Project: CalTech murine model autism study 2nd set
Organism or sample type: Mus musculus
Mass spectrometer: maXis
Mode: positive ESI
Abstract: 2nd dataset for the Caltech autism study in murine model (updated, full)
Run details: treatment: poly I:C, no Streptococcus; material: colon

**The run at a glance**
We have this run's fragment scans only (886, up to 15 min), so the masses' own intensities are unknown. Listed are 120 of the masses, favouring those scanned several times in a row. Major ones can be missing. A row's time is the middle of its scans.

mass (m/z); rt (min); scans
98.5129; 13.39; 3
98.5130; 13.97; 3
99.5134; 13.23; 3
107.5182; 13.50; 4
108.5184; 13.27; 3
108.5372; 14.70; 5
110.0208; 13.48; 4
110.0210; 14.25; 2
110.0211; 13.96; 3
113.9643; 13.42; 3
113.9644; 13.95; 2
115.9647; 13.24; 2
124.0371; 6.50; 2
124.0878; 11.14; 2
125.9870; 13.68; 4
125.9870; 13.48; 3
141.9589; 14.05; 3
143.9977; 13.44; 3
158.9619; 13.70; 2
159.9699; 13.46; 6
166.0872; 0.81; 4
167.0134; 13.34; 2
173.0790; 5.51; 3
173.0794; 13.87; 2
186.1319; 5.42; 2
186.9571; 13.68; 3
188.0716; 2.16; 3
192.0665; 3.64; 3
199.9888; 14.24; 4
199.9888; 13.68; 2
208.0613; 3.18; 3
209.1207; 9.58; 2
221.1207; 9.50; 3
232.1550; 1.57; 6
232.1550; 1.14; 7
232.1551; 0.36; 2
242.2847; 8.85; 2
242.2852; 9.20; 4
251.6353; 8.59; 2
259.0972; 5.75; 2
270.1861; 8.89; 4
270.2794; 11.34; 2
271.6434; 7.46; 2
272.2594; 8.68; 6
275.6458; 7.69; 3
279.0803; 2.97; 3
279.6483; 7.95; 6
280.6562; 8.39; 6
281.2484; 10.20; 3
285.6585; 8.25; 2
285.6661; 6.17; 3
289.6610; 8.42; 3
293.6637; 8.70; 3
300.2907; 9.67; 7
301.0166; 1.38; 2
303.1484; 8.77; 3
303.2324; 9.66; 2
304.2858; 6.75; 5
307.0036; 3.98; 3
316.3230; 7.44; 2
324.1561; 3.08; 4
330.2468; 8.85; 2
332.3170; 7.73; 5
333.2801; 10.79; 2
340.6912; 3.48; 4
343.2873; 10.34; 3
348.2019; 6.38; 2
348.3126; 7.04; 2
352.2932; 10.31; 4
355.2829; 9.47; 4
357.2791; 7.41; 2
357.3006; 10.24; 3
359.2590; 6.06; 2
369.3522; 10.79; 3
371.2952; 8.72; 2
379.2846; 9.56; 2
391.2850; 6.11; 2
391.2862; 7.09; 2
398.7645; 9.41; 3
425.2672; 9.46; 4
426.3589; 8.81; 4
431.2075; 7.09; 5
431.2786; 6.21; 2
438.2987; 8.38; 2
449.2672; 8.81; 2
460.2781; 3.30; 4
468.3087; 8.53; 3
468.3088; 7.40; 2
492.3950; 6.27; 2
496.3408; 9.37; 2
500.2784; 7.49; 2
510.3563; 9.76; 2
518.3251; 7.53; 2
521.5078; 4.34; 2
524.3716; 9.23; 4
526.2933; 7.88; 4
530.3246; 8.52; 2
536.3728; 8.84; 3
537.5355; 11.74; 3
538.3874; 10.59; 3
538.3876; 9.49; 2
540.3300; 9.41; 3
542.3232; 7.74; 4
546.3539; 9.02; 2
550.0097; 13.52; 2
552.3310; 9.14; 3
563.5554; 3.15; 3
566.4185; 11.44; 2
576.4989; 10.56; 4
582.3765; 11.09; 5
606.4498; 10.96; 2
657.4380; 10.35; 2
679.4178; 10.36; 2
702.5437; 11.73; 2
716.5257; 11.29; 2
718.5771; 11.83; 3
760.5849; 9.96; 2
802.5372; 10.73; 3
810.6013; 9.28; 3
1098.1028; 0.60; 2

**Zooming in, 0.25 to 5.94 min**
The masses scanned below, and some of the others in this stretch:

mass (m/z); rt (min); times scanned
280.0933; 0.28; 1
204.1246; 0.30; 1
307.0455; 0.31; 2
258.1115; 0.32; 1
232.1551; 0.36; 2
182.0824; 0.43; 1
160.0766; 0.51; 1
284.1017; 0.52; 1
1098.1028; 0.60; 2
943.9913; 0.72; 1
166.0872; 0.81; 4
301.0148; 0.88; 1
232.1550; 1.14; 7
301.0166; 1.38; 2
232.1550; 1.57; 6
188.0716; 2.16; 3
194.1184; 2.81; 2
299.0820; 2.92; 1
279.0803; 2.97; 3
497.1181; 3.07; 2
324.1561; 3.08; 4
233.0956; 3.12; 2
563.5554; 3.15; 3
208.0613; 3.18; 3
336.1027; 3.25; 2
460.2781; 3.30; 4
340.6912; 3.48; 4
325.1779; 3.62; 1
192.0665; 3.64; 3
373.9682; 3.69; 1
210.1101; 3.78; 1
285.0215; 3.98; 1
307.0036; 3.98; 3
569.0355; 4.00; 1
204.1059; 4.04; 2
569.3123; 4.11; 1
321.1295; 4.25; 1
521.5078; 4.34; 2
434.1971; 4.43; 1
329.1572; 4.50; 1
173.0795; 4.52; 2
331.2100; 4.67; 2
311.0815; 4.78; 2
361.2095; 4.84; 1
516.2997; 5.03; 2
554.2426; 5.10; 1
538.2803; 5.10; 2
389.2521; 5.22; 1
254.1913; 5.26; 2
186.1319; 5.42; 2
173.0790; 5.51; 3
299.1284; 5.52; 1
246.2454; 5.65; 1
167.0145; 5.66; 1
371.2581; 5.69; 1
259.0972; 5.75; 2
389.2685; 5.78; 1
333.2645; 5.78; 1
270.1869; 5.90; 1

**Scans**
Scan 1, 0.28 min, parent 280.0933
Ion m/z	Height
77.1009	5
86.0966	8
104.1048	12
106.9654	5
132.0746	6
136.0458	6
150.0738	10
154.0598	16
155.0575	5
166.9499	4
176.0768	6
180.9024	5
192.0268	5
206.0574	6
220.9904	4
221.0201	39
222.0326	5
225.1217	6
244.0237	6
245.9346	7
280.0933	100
[M+Na]+ of C8H20NO6P; a weak lead is Glycero-3-phosphocholine, C[N+](C)(C)CCOP(=O)([O-])OCC(O)CO or something close to it.

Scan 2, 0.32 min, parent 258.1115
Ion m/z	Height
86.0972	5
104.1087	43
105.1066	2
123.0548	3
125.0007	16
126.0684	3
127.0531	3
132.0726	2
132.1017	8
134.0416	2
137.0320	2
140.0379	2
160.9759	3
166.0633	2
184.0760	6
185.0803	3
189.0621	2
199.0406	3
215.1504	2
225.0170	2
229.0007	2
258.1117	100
Comes out with scan 1, and the two masses fit one molecule, C8H20NO6P, as [M+Na]+ there and [M+H]+ here. The ion is then C8H21NO6P+.

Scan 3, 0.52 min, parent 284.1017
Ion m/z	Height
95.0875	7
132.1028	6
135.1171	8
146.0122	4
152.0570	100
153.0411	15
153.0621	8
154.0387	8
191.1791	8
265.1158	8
Small ions: 132.1028 C6H14NO2+. No confident formula. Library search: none.

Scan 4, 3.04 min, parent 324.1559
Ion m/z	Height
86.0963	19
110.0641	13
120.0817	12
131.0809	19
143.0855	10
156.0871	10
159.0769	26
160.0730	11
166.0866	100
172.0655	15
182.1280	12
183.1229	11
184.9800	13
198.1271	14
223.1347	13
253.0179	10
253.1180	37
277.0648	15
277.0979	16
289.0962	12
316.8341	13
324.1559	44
Ion formula probably C15H22N3O5+.

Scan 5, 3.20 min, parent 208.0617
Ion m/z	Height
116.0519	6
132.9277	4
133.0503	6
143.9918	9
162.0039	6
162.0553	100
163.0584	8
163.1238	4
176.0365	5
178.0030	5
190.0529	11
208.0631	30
Mass differences fit H2O to 190.0529. No confident formula. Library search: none.

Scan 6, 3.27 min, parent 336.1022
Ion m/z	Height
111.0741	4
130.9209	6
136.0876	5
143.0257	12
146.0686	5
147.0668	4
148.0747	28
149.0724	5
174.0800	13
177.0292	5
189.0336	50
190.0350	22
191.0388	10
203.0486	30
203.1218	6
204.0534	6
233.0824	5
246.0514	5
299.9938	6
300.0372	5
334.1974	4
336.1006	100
Small ions: 136.0876 C7H10N3+. No confident formula. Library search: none.

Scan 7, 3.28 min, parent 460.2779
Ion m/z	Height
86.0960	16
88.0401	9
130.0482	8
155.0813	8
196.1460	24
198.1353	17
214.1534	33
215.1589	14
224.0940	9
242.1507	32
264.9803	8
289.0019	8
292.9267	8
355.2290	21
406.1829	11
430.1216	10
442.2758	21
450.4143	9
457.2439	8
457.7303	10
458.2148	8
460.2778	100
The ion is C20H38N5O7+. A better scan would help confirm this.

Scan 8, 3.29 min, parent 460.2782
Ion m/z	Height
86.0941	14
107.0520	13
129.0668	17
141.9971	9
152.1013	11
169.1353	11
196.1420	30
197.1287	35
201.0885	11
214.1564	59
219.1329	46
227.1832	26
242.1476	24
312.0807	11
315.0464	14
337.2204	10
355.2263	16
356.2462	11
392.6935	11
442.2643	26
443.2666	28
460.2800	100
Ion C20H38N5O7+, likely [M+H]+ of C20H37N5O7; structure open. A better scan would help confirm this.
Fragment ions:
  129.0668 C5H9N2O2+
  169.1353 C9H17N2O+
  196.1420 C5H18N5O3+
  197.1287 C10H17N2O2+
  201.0885 C8H13N2O4+
  214.1564 C10H20N3O2+
  242.1476 C6H20N5O5+
  460.2800 C20H38N5O7+ (precursor)

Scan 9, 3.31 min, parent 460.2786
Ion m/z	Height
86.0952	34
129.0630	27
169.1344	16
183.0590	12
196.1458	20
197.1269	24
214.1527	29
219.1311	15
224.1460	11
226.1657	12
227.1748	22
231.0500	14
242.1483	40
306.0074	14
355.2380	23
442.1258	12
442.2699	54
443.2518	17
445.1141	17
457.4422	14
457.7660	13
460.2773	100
Mass differences fit H2O to 442.2699. Small ions: 169.1344 C9H17N2O+. No confident formula. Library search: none.

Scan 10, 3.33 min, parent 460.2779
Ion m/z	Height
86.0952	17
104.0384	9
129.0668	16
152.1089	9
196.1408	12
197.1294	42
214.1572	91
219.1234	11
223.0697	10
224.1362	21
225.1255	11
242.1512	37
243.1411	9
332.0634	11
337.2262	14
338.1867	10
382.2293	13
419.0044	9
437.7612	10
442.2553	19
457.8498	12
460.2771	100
Ion C20H38N5O7+, likely [M+H]+ of C20H37N5O7; structure open. A better scan would help confirm this.
Fragment ions:
  129.0668 C5H9N2O2+
  196.1408 C5H18N5O3+
  197.1294 C10H17N2O2+
  219.1234 C10H19O5+
  224.1362 C6H18N5O4+
  242.1512 C11H20N3O3+
  460.2771 C20H38N5O7+ (precursor)

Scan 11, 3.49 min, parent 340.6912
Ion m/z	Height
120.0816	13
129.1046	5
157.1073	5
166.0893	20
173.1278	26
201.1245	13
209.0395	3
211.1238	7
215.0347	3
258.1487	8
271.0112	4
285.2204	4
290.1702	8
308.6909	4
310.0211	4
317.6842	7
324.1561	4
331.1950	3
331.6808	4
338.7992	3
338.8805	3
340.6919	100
Small ions: 120.0816 C8H10N+. Commonly read as 120.0816 (phenylalanine immonium), though other structures fit. No confident formula. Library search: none.

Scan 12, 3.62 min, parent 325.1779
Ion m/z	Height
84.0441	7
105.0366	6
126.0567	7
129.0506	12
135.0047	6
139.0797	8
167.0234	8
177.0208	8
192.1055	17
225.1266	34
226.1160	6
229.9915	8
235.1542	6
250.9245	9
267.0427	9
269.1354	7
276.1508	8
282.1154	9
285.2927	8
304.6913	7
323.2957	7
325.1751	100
Small ions: 84.0441 C4H6NO+. Commonly read as 84.0441 (glutamate or glutamine fragment), though other structures fit. No confident formula. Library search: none.

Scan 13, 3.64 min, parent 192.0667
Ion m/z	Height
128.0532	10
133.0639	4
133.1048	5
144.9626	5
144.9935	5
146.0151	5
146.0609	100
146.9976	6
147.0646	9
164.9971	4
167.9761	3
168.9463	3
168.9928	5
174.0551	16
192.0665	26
[M+H]+ of C10H9NO3; best candidate, uncertain: (2-oxo-2,3-dihydro-1H-indol-3-yl)acetic acid, O=C(O)CC1C(O)=Nc2ccccc21. A better scan would help confirm this.
Ranked candidates for C10H9NO3 [M+H]+:
  (2-oxo-2,3-dihydro-1H-indol-3-yl)acetic acid, O=C(O)CC1C(O)=Nc2ccccc21 (56%)
  5-hydroxyindole-3-acetic acid, O=C(O)Cc1c[nH]c2ccc(O)cc12 (4%)
  none of these (40%)
Fragment ions:
  146.0609 C9H8NO+ loss of CH2O2
  174.0551 C10H8NO2+ loss of H2O
  192.0665 C10H10NO3+ (precursor)

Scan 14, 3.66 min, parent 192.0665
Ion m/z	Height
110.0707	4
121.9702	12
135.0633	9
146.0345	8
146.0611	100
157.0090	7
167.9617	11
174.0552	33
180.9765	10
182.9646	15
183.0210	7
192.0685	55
Mass differences fit CH2O2 to 146.0611. Formula candidates: C10H10NO3+, score 0.91. Top candidate: [M+H]+ of C10H9NO3. Under C10H10NO3+: fragment formulas: 174.0552 C10H8NO2+, 146.0611 C9H8NO+. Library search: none.

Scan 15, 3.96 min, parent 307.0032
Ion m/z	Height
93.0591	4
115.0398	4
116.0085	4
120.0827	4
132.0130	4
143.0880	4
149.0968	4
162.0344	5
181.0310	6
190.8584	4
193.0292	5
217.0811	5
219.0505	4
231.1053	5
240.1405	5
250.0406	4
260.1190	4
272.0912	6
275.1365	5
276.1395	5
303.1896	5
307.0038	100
The ion is C10H9ClN4NaO2S+. Another ion of the same compound would help confirm this.

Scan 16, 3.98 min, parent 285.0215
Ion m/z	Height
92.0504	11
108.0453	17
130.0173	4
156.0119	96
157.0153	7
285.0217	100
C10H9ClN4O2S, seen as [M+H]+. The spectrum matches Sulfachloropyridazine, Nc1ccc(S(=O)(=O)Nc2ccc(Cl)nn2)cc1 (MSI level 2). Alternative with the same formula: Sulfaclozine (Nc1ccc(S(=O)(=O)Nc2cncc(Cl)n2)cc1). Compound class: Benzene and substituted derivatives.
Fragment ions:
  92.0504 C6H6N+
  108.0453 C6H6NO+
  130.0173 C4H5ClN3+
  156.0119 C6H6NO2S+
  285.0217 C10H10ClN4O2S+ (precursor)

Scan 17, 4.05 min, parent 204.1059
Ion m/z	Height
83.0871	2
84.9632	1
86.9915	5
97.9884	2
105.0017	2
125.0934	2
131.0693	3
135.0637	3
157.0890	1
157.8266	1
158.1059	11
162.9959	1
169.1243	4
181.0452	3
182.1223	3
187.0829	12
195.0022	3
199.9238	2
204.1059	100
The ion is C9H18NO2S+. A better scan would help confirm this.

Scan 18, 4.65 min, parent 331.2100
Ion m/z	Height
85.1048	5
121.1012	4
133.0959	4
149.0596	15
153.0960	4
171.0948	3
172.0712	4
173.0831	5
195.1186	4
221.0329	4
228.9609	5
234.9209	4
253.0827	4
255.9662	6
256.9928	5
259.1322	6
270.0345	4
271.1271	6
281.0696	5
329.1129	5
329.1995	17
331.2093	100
Small ions: 121.1012 C9H13+. No confident formula. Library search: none.

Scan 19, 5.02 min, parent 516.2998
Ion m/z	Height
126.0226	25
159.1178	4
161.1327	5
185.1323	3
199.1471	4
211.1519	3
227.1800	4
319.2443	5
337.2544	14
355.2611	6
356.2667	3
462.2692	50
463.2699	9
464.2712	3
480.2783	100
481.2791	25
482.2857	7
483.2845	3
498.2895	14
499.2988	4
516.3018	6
C26H45NO7S, [M+H]+: taurohyocholic acid or an isomer (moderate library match). CC(CCC(=O)NCCS(=O)(=O)O)C1CCC2C3C(O)C(O)C4CC(O)CCC4(C)C3CCC12C. Compound class: Lipids and lipid-like molecules / Steroids and steroid derivatives.
Fragment ions:
  126.0226 C2H8NO3S+
  319.2443 C24H31+
  337.2544 C24H33O+
  462.2692 C26H40NO4S+ loss of 3 H2O
  480.2783 C26H42NO5S+ loss of 2 H2O
  498.2895 C26H44NO6S+ loss of H2O
  516.3018 C26H46NO7S+ (precursor)

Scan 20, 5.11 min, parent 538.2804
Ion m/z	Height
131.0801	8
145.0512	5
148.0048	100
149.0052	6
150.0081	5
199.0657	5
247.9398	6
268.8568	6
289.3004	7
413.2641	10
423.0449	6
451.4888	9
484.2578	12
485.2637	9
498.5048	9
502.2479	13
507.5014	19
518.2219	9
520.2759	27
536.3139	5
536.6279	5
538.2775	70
Appears at about the same time as scan 19, and the two masses fit one molecule, C26H45NO7S, as [M+H]+ there and [M+Na]+ here. Going by this scan only: No confident formula. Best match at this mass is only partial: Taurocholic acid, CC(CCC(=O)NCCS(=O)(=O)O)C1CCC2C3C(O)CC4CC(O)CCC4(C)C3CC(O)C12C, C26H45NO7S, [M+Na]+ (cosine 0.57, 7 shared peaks).

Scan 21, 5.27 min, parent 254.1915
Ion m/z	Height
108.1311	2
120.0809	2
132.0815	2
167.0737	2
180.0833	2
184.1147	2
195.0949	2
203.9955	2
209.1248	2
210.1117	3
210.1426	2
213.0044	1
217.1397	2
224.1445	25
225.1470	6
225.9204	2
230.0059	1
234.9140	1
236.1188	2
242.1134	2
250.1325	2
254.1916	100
Ion formula probably C18H24N+. A better scan would help confirm this.
Fragment ions:
  120.0809 C8H10N+
  132.0815 C9H10N+
  224.1445 C16H18N+ loss of C2H6
  254.1916 C18H24N+ (precursor)

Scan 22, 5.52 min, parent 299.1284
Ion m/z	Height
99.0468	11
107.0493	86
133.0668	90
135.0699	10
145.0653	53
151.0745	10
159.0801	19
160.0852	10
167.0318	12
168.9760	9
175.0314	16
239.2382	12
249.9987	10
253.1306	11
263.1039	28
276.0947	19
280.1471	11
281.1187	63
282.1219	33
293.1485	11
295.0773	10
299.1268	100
Mass differences fit H2O to 281.1187. No confident formula. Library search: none.

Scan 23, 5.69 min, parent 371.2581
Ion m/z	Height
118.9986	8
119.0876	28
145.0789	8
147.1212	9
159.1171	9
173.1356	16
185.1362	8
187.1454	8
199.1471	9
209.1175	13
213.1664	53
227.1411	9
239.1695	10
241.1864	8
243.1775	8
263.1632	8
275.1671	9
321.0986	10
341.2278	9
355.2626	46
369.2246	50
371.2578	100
Ion formula probably C24H35O3+.

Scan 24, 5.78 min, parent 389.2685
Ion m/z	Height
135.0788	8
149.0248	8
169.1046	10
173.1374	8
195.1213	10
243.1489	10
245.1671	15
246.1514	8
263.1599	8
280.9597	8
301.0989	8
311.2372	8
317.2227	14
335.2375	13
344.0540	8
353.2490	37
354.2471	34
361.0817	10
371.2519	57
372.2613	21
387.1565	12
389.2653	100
Mass differences fit 2 H2O to 353.2490, 3 H2O to 335.2375. No confident formula. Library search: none.

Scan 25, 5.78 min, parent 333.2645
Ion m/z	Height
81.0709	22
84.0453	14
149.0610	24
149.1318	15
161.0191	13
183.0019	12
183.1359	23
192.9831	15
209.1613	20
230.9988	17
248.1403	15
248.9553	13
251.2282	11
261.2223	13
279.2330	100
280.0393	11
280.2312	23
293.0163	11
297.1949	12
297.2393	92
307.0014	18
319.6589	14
The ion is C18H37O5+. Some main peaks are unassigned, so the spectrum may be mixed.

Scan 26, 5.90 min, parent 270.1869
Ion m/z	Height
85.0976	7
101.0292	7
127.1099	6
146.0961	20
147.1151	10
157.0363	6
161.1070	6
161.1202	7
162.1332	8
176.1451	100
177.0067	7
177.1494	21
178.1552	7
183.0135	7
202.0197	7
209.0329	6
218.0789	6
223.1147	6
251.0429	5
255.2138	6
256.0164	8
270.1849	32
Ion formula probably C18H24NO+. A better scan would help confirm this.
Fragment ions:
  176.1451 C12H18N+ loss of C6H6O
  270.1849 C18H24NO+ (precursor)

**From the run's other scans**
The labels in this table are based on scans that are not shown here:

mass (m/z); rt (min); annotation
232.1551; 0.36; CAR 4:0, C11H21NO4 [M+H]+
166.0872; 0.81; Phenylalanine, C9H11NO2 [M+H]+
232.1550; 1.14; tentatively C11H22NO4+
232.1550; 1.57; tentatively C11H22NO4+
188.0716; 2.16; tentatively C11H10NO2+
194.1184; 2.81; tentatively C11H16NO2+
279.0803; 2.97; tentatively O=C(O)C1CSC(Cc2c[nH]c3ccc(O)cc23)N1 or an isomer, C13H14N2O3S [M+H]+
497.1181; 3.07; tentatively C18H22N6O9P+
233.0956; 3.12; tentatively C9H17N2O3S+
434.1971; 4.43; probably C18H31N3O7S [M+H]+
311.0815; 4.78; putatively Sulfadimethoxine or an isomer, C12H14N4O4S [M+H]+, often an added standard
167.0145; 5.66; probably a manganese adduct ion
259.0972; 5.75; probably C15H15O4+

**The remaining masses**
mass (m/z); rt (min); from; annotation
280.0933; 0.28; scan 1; tentatively Glycero-3-phosphocholine or an isomer, C8H20NO6P [M+Na]+
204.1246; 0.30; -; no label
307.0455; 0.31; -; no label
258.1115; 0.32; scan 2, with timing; probably [M+H]+ of the molecule that gives 280.0933 (tentatively Glycero-3-phosphocholine or an isomer)
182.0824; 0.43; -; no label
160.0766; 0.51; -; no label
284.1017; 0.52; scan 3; no label
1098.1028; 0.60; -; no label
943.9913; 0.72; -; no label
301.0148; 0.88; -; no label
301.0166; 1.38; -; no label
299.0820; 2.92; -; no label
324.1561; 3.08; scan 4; tentatively C15H22N3O5+
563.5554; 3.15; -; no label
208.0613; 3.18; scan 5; no label
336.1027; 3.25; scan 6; no label
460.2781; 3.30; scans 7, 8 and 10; probably C20H37N5O7 [M+H]+
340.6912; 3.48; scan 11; no label
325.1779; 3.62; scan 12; no label
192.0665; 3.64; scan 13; tentatively (2-oxo-2,3-dihydro-1H-indol-3-yl)acetic acid, C10H9NO3 [M+H]+
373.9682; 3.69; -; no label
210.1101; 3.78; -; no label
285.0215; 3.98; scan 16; putatively Sulfachloropyridazine or an isomer, C10H9ClN4O2S [M+H]+, often an added standard
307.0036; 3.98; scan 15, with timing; probably [M+Na]+ of the molecule that gives 285.0215 (putatively Sulfachloropyridazine or an isomer), often an added standard
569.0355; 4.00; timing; probably [2M+H]+ of the molecule that gives 285.0215 (putatively Sulfachloropyridazine or an isomer), often an added standard
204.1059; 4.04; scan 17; probably C9H18NO2S+
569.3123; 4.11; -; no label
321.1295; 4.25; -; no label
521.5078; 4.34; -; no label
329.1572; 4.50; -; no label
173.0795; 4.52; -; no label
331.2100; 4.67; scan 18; no label
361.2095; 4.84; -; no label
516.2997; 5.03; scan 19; tentatively taurohyocholic acid or an isomer, C26H45NO7S [M+H]+
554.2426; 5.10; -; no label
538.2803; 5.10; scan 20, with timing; probably [M+Na]+ of the molecule that gives 516.2997 (tentatively taurohyocholic acid or an isomer)
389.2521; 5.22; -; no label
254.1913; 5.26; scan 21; tentatively C18H24N+
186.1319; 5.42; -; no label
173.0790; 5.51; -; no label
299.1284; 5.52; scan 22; no label
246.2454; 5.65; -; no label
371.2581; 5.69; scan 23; tentatively C24H35O3+
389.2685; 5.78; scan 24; no label
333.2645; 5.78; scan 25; probably C18H37O5+ (the spectrum may be mixed)
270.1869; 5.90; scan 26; tentatively C18H24NO+

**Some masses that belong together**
- At 0.28 min, 2 masses probably come from one molecule, tentatively Glycero-3-phosphocholine or an isomer (C8H20NO6P): 280.0933 [M+Na]+ and 258.1115 [M+H]+.
- At 3.98 min, 3 masses probably come from one molecule, putatively Sulfachloropyridazine or an isomer (C10H9ClN4O2S), often an added standard: 285.0215 [M+H]+, 307.0036 [M+Na]+ and 569.0355 [2M+H]+.
- At 5.03 min, 2 masses probably come from one molecule, tentatively taurohyocholic acid or an isomer (C26H45NO7S): 516.2997 [M+H]+ and 538.2803 [M+Na]+.